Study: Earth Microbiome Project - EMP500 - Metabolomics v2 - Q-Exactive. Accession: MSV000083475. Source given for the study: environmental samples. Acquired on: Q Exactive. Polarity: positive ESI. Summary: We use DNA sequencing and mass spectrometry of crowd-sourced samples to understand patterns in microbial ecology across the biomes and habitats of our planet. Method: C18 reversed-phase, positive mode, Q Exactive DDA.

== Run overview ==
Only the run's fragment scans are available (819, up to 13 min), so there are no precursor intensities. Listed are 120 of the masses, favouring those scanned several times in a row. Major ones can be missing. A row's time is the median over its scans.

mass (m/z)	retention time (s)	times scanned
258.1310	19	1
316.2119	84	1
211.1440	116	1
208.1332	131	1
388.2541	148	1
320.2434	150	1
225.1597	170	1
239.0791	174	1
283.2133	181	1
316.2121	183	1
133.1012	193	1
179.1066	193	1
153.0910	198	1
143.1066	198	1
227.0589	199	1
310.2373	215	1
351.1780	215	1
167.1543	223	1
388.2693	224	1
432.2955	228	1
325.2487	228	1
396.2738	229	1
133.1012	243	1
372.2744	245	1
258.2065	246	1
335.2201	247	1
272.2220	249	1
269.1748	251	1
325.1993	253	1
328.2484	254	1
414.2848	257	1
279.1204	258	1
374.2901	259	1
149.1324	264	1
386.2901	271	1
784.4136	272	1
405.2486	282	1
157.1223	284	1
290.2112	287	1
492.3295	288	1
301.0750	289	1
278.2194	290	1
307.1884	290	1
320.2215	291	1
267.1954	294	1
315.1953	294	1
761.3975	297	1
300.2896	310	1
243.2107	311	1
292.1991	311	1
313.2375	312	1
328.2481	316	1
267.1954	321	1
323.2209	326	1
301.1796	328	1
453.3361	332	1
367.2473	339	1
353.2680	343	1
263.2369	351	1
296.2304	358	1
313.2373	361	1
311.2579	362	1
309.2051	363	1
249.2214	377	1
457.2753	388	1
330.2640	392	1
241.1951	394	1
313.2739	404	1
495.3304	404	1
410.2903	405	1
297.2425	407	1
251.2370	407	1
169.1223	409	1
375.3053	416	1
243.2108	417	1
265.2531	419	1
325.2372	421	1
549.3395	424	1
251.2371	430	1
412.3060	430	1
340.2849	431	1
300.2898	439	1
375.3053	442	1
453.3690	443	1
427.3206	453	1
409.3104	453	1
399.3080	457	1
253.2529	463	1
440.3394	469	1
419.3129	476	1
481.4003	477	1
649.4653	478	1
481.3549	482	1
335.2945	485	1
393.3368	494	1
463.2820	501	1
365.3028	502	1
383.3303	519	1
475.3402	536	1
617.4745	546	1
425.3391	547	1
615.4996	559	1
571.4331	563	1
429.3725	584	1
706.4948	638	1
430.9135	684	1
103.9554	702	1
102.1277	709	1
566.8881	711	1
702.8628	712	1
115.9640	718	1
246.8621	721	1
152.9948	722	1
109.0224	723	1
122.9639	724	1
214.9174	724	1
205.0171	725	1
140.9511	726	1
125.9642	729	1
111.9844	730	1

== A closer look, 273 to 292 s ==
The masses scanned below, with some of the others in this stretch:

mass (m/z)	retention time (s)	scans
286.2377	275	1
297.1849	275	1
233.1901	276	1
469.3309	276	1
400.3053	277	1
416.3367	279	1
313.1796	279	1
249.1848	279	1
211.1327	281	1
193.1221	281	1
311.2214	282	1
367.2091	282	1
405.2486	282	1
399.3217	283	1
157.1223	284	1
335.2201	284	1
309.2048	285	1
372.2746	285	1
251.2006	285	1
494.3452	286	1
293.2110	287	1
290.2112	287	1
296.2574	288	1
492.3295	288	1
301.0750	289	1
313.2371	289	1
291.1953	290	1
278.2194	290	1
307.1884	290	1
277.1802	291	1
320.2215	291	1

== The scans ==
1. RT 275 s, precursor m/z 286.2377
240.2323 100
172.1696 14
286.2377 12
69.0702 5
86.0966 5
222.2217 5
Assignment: Likely formula C16H31NO3 ([M+H]+, ion C16H32NO3+).
Peaks:
286.2377 = C16H32NO3+ precursor
240.2323 = C15H30NO+ loss of CH2O2
222.2217 = C15H28N+ loss of CH2O2 + H2O
172.1696 = C10H22NO+
86.0966 = C5H12N+
69.0702 = C5H9+

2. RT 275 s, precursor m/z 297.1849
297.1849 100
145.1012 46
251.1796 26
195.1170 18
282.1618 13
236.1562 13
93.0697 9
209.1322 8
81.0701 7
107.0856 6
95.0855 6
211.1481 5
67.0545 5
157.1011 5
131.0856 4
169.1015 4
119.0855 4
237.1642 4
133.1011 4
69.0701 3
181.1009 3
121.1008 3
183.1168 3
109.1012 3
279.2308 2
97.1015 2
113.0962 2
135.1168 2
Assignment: The ion is C20H25O2+. Class: Prenol lipids.
Peaks:
297.1849 = C20H25O2+ precursor
282.1618 = C19H22O2+•
251.1796 = C19H23+ loss of CH2O2
237.1642 = C18H21+ loss of C2H4O2
236.1562 = C18H20+•
211.1481 = C16H19+ loss of C4H6O2
209.1322 = C16H17+ loss of C4H8O2
195.1170 = C15H15+
183.1168 = C14H15+
181.1009 = C14H13+
169.1015 = C13H13+
157.1011 = C12H13+
145.1012 = C11H13+
131.0856 = C10H11+
119.0855 = C9H11+
113.0962 = C7H13O+
109.1012 = C8H13+
107.0856 = C8H11+
97.1015 = C7H13+
95.0855 = C7H11+
93.0697 = C7H9+
81.0701 = C6H9+
69.0701 = C5H9+
67.0545 = C5H7+

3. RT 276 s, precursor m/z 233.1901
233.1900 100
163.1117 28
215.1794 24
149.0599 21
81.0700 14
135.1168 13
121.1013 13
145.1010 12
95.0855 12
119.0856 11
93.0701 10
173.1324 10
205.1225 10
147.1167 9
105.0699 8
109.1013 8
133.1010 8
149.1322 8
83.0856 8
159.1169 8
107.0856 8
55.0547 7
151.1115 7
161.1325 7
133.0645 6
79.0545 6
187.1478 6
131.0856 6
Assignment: The ion is C16H25O+.
Peaks:
233.1900 = C16H25O+ precursor
215.1794 = C16H23+ loss of H2O
187.1478 = C14H19+ loss of C2H6O
173.1324 = C13H17+ loss of C3H8O
163.1117 = C11H15O+ loss of C5H10
161.1325 = C12H17+ loss of C4H8O
159.1169 = C12H15+ loss of C4H10O
151.1115 = C10H15O+ loss of C6H10
149.1322 = C11H17+ loss of C5H8O
147.1167 = C11H15+ loss of C5H10O
145.1010 = C11H13+ loss of C5H12O
133.0645 = C9H9O+
131.0856 = C10H11+
119.0856 = C9H11+
109.1013 = C8H13+
107.0856 = C8H11+
105.0699 = C8H9+
95.0855 = C7H11+
93.0701 = C7H9+
83.0856 = C6H11+
81.0700 = C6H9+
79.0545 = C6H7+
55.0547 = C4H7+

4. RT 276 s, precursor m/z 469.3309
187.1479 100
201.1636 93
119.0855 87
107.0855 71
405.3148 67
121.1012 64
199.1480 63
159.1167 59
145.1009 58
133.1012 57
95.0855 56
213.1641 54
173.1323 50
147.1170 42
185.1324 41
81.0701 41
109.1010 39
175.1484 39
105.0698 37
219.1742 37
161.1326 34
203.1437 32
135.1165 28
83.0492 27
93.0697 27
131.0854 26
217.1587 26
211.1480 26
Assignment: Level 3: related to the [M+H]+ ion of a known compound, C=C(C)C1CCC2(C(=O)O)CCC3(C)C(CCC4C5(C)CCC(=O)C(C)(C)C5C(O)CC43C)C12, with -H2 (-2.0157 Da). Ion C30H45O4+, neutral C30H44O4. Most simply two fewer hydrogens (one more ring or double bond), position undetermined. Treat the relationship as a lead only.
Peaks:
405.3148 = C29H41O+ loss of CH2O2 + H2O
219.1742 = C15H23O+
217.1587 = C15H21O+
213.1641 = C16H21+
211.1480 = C16H19+
203.1437 = C14H19O+
201.1636 = C15H21+
199.1480 = C15H19+
187.1479 = C14H19+
185.1324 = C14H17+
175.1484 = C13H19+
173.1323 = C13H17+
161.1326 = C12H17+
159.1167 = C12H15+
147.1170 = C11H15+
145.1009 = C11H13+
131.0854 = C10H11+
119.0855 = C9H11+
109.1010 = C8H13+
107.0855 = C8H11+
105.0698 = C8H9+
95.0855 = C7H11+
93.0697 = C7H9+
81.0701 = C6H9+

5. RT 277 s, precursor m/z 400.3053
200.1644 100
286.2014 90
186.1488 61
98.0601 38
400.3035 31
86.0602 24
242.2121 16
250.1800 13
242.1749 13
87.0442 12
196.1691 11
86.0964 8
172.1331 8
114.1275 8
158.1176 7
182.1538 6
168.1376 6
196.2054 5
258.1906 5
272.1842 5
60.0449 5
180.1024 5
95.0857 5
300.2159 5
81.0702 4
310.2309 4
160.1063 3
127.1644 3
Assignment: The ion is C22H42NO5+.
Peaks:
400.3035 = C22H42NO5+ precursor
286.2014 = C15H28NO4+
242.2121 = C14H28NO2+
242.1749 = C13H24NO3+
200.1644 = C11H22NO2+
196.2054 = C13H26N+
196.1691 = C12H22NO+
186.1488 = C10H20NO2+
182.1538 = C11H20NO+
180.1024 = C10H14NO2+
172.1331 = C9H18NO2+
168.1376 = C10H18NO+
158.1176 = C8H16NO2+
114.1275 = C7H16N+
98.0601 = C5H8NO+
95.0857 = C7H11+
87.0442 = C4H7O2+
86.0964 = C5H12N+
86.0602 = C4H8NO+
81.0702 = C6H9+
60.0449 = C2H6NO+

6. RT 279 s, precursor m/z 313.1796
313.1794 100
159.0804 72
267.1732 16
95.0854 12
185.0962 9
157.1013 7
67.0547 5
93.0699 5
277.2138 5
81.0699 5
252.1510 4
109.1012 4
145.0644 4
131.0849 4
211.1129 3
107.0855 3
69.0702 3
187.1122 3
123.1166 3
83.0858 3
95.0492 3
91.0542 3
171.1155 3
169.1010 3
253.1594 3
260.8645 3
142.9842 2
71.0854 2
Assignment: The ion is C20H25O3+.
Peaks:
313.1794 = C20H25O3+ precursor
187.1122 = C13H15O+
185.0962 = C13H13O+
159.0804 = C11H11O+
157.1013 = C12H13+
145.0644 = C10H9O+
131.0849 = C10H11+
123.1166 = C9H15+
109.1012 = C8H13+
107.0855 = C8H11+
95.0854 = C7H11+
95.0492 = C6H7O+
93.0699 = C7H9+
91.0542 = C7H7+
83.0858 = C6H11+
81.0699 = C6H9+
69.0702 = C5H9+
67.0547 = C5H7+

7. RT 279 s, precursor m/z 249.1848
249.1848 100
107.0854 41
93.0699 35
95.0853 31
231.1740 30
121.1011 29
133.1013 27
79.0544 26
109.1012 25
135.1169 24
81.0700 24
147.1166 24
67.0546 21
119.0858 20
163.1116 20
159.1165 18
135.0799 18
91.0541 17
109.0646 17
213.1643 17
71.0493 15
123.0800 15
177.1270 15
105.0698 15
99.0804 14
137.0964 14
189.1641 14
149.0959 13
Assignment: The ion is C16H25O2+.
Peaks:
249.1848 = C16H25O2+ precursor
231.1740 = C16H23O+ loss of H2O
213.1643 = C16H21+ loss of 2 H2O
189.1641 = C14H21+ loss of C2H4O2
177.1270 = C12H17O+ loss of C4H8O
163.1116 = C11H15O+ loss of C5H10O
159.1165 = C12H15+ loss of C4H10O2
149.0959 = C10H13O+
147.1166 = C11H15+
137.0964 = C9H13O+
135.0799 = C9H11O+
123.0800 = C8H11O+
119.0858 = C9H11+
109.1012 = C8H13+
109.0646 = C7H9O+
107.0854 = C8H11+
105.0698 = C8H9+
99.0804 = C6H11O+
95.0853 = C7H11+
93.0699 = C7H9+
91.0541 = C7H7+
81.0700 = C6H9+
79.0544 = C6H7+
71.0493 = C4H7O+
67.0546 = C5H7+

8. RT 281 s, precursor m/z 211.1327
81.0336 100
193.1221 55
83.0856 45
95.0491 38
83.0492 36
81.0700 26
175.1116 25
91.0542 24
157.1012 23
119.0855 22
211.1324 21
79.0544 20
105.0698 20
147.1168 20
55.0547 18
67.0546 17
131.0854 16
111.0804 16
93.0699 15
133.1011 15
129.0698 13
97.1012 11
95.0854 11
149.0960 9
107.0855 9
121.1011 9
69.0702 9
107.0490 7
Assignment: The ion is C12H19O3+.
Peaks:
211.1324 = C12H19O3+ precursor
193.1221 = C12H17O2+ loss of H2O
175.1116 = C12H15O+ loss of 2 H2O
157.1012 = C12H13+ loss of 3 H2O
149.0960 = C10H13O+ loss of C2H6O2
147.1168 = C11H15+ loss of CH2O2 + H2O
131.0854 = C10H11+
129.0698 = C10H9+
119.0855 = C9H11+ loss of C3H8O3
111.0804 = C7H11O+
107.0855 = C8H11+
107.0490 = C7H7O+
105.0698 = C8H9+
97.1012 = C7H13+
95.0854 = C7H11+
95.0491 = C6H7O+
93.0699 = C7H9+
91.0542 = C7H7+
83.0856 = C6H11+
83.0492 = C5H7O+
81.0700 = C6H9+
81.0336 = C5H5O+
79.0544 = C6H7+
69.0702 = C5H9+
67.0546 = C5H7+
55.0547 = C4H7+

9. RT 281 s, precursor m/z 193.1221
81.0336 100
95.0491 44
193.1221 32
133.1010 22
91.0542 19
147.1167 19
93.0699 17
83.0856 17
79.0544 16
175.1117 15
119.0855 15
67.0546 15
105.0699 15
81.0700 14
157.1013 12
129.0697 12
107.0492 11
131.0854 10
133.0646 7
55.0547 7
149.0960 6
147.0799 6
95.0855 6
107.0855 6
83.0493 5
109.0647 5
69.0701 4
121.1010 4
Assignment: The ion is C12H17O2+.
Peaks:
193.1221 = C12H17O2+ precursor
175.1117 = C12H15O+ loss of H2O
157.1013 = C12H13+ loss of 2 H2O
149.0960 = C10H13O+ loss of C2H4O
147.1167 = C11H15+ loss of CH2O2
147.0799 = C10H11O+ loss of C2H6O
133.0646 = C9H9O+ loss of C3H8O
131.0854 = C10H11+ loss of C2H6O2
129.0697 = C10H9+
119.0855 = C9H11+ loss of C3H6O2
109.0647 = C7H9O+ loss of C5H8O
107.0855 = C8H11+ loss of C4H6O2
107.0492 = C7H7O+ loss of C5H10O
105.0699 = C8H9+ loss of C4H8O2
95.0855 = C7H11+ loss of C5H6O2
95.0491 = C6H7O+ loss of C6H10O
93.0699 = C7H9+
91.0542 = C7H7+
83.0856 = C6H11+
83.0493 = C5H7O+
81.0700 = C6H9+
81.0336 = C5H5O+
79.0544 = C6H7+
69.0701 = C5H9+
67.0546 = C5H7+
55.0547 = C4H7+

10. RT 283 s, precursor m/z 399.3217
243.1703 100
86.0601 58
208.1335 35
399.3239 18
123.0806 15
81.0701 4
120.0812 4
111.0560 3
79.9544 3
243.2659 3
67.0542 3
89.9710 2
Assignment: Tentative composition C22H43N2O4+.
Peaks:
399.3239 = C22H43N2O4+ precursor
243.1703 = C12H23N2O3+
208.1335 = C12H18NO2+
123.0806 = C8H11O+
86.0601 = C4H8NO+
81.0701 = C6H9+

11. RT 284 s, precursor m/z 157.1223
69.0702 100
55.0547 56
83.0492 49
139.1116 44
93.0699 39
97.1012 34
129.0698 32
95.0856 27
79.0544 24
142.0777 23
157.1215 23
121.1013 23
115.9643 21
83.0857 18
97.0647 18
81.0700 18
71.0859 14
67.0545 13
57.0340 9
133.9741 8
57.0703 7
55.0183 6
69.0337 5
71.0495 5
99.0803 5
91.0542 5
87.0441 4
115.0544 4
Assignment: Likely formula C9H16O2 ([M+H]+, ion C9H17O2+). Class: Lactones.
Peaks:
157.1215 = C9H17O2+ precursor
139.1116 = C9H15O+ loss of H2O
99.0803 = C6H11O+ loss of C3H6O
97.1012 = C7H13+ loss of C2H4O2
97.0647 = C6H9O+ loss of C3H8O
95.0856 = C7H11+ loss of C2H6O2
93.0699 = C7H9+
91.0542 = C7H7+
87.0441 = C4H7O2+ loss of C5H10
83.0857 = C6H11+ loss of C3H6O2
83.0492 = C5H7O+ loss of C4H10O
81.0700 = C6H9+ loss of C3H8O2
79.0544 = C6H7+
71.0859 = C5H11+ loss of C4H6O2
71.0495 = C4H7O+ loss of C5H10O
69.0702 = C5H9+ loss of C4H8O2
69.0337 = C4H5O+ loss of C5H12O
67.0545 = C5H7+ loss of C4H10O2
57.0703 = C4H9+
57.0340 = C3H5O+
55.0547 = C4H7+
55.0183 = C3H3O+
Possible structures for C9H16O2 [M+H]+ (probability):
Hept-trans-2-en-1-yl acetate, CCCCC=CCOC(C)=O 0.07
hex-2-en-1-yl propanoate, CCCC=CCOC(=O)CC 0.06
Delta-nonalactone, CCCCC1CCCC(=O)O1 0.04
Allyl hexanoate, C=CCOC(=O)CCCCC 0.03
none of these 0.80

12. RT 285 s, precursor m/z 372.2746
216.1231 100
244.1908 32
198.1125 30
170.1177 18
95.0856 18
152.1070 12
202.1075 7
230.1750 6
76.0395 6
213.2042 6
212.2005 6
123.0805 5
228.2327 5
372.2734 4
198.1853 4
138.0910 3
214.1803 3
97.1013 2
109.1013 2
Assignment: Tentative composition C20H38NO5+.
Peaks:
372.2734 = C20H38NO5+ precursor
244.1908 = C13H26NO3+
230.1750 = C12H24NO3+
228.2327 = C14H30NO+
216.1231 = C10H18NO4+
212.2005 = C13H26NO+
202.1075 = C9H16NO4+
198.1125 = C10H16NO3+
170.1177 = C9H16NO2+
152.1070 = C9H14NO+
123.0805 = C8H11O+
95.0856 = C7H11+
76.0395 = C2H6NO2+

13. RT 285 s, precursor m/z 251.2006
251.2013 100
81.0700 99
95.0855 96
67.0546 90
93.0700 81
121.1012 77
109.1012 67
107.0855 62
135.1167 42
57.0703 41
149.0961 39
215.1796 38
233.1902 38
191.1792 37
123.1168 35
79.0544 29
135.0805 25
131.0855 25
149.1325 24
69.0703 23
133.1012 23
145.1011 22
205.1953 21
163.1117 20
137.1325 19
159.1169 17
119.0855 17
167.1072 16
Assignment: Likely formula C16H26O2 ([M+H]+, ion C16H27O2+). Class: Fatty Acyls.
Peaks:
251.2013 = C16H27O2+ precursor
233.1902 = C16H25O+ loss of H2O
215.1796 = C16H23+ loss of 2 H2O
205.1953 = C15H25+ loss of CH2O2
191.1792 = C14H23+ loss of C2H4O2
167.1072 = C10H15O2+ loss of C6H12
163.1117 = C11H15O+ loss of C5H12O
149.1325 = C11H17+
149.0961 = C10H13O+
137.1325 = C10H17+
135.0805 = C9H11O+
131.0855 = C10H11+
123.1168 = C9H15+
119.0855 = C9H11+
109.1012 = C8H13+
107.0855 = C8H11+
95.0855 = C7H11+
93.0700 = C7H9+
81.0700 = C6H9+
79.0544 = C6H7+
69.0703 = C5H9+
67.0546 = C5H7+
57.0703 = C4H9+

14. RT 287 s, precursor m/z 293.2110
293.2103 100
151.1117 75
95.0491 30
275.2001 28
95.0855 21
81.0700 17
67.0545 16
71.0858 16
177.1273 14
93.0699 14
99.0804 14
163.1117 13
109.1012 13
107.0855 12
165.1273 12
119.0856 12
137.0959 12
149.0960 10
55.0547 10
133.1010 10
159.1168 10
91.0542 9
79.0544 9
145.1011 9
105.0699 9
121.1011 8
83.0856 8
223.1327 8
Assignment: The ion is C18H29O3+.
Peaks:
293.2103 = C18H29O3+ precursor
275.2001 = C18H27O2+ loss of H2O
223.1327 = C13H19O3+ loss of C5H10
177.1273 = C12H17O+
165.1273 = C11H17O+
163.1117 = C11H15O+
159.1168 = C12H15+
151.1117 = C10H15O+
149.0960 = C10H13O+
145.1011 = C11H13+
137.0959 = C9H13O+
119.0856 = C9H11+
109.1012 = C8H13+
107.0855 = C8H11+
105.0699 = C8H9+
99.0804 = C6H11O+
95.0855 = C7H11+
95.0491 = C6H7O+
93.0699 = C7H9+
91.0542 = C7H7+
83.0856 = C6H11+
81.0700 = C6H9+
79.0544 = C6H7+
71.0858 = C5H11+
67.0545 = C5H7+
55.0547 = C4H7+

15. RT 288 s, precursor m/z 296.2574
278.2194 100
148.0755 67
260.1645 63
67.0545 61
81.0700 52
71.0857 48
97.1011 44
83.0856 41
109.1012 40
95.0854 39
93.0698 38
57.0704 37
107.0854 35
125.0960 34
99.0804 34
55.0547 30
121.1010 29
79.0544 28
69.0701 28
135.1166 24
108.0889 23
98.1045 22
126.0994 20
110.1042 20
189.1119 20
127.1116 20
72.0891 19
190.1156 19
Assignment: Tentative composition C18H34NO2+.
Peaks:
127.1116 = C8H15O+
125.0960 = C8H13O+
109.1012 = C8H13+
107.0854 = C8H11+
99.0804 = C6H11O+
97.1011 = C7H13+
95.0854 = C7H11+
93.0698 = C7H9+
83.0856 = C6H11+
81.0700 = C6H9+
79.0544 = C6H7+
71.0857 = C5H11+
69.0701 = C5H9+
67.0545 = C5H7+
57.0704 = C4H9+
55.0547 = C4H7+

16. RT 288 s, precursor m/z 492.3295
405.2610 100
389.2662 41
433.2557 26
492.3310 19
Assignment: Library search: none. Candidate ion formulas, none certain: C26H47NNaO6+, score 0.11. Mass differences fit C3H9N to 433.2557.

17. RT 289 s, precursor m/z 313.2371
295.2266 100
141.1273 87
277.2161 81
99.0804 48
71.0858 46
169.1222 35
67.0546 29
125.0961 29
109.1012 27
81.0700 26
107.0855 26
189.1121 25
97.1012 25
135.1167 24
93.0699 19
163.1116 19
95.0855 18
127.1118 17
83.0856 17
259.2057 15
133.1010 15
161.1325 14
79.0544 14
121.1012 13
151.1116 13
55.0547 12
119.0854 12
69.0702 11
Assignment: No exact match. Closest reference: FA 18:2;O3 ([M+H-H2O]+ 311.2217), shifted by +2.0157 (+H2). Ion formula C18H33O4+. The link is tentative.
Peaks:
295.2266 = C18H31O3+ loss of H2O
277.2161 = C18H29O2+ loss of 2 H2O
259.2057 = C18H27O+ loss of 3 H2O
163.1116 = C11H15O+
161.1325 = C12H17+
151.1116 = C10H15O+
127.1118 = C8H15O+
125.0961 = C8H13O+
119.0854 = C9H11+
109.1012 = C8H13+
107.0855 = C8H11+
99.0804 = C6H11O+
97.1012 = C7H13+
95.0855 = C7H11+
93.0699 = C7H9+
83.0856 = C6H11+
81.0700 = C6H9+
79.0544 = C6H7+
71.0858 = C5H11+
69.0702 = C5H9+
67.0546 = C5H7+
55.0547 = C4H7+

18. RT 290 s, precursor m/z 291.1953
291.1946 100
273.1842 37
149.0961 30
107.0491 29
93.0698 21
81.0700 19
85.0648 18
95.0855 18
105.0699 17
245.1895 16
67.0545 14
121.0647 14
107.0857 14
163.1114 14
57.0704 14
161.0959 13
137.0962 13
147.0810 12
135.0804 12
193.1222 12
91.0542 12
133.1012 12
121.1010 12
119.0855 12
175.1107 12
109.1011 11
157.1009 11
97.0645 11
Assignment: Level 3: related to FA 18:4, with +O -H2 (+13.9793 Da). Ion C18H27O3+, neutral C18H26O3. The link is tentative.
Peaks:
291.1946 = C18H27O3+ precursor
273.1842 = C18H25O2+ loss of H2O
193.1222 = C12H17O2+ loss of C6H10O
163.1114 = C11H15O+
161.0959 = C11H13O+
149.0961 = C10H13O+
147.0810 = C10H11O+
137.0962 = C9H13O+
135.0804 = C9H11O+
121.0647 = C8H9O+
119.0855 = C9H11+
109.1011 = C8H13+
107.0857 = C8H11+
107.0491 = C7H7O+
105.0699 = C8H9+
97.0645 = C6H9O+
95.0855 = C7H11+
93.0698 = C7H9+
91.0542 = C7H7+
85.0648 = C5H9O+
81.0700 = C6H9+
67.0545 = C5H7+
57.0704 = C4H9+

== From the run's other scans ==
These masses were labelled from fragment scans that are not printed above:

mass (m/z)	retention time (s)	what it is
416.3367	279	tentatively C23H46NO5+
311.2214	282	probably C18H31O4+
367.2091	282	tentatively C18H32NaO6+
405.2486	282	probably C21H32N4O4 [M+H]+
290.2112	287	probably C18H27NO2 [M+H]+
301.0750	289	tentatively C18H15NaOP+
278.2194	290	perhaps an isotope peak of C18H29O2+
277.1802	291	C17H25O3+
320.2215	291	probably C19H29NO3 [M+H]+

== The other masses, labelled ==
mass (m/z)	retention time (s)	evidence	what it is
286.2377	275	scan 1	probably C16H31NO3 [M+H]+
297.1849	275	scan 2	C20H25O2+
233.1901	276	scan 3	C16H25O+
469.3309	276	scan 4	probably C30H44O4 [M+H]+
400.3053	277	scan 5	C22H42NO5+
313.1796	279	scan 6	C20H25O3+
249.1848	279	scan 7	C16H25O2+
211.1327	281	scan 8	C12H19O3+
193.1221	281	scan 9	C12H17O2+
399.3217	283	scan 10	tentatively C22H43N2O4+
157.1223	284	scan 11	probably C9H16O2 [M+H]+
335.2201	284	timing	probably [2M+Na]+ of the molecule that gives 157.1223 (C9H16O2)
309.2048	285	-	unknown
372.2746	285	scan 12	tentatively C20H38NO5+
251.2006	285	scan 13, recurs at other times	probably C16H26O2 [M+H]+ (perhaps background, or a peak's tail)
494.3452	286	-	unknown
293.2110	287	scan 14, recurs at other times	C18H29O3+ (perhaps background, or a peak's tail)
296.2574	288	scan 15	tentatively C18H34NO2+
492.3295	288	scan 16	unknown
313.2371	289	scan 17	C18H33O4+
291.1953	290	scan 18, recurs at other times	C18H27O3+ (perhaps background, or a peak's tail)
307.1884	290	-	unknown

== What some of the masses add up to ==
- At 284 s, 2 masses probably come from one molecule, C9H16O2: 157.1223 [M+H]+ and 335.2201 [2M+Na]+.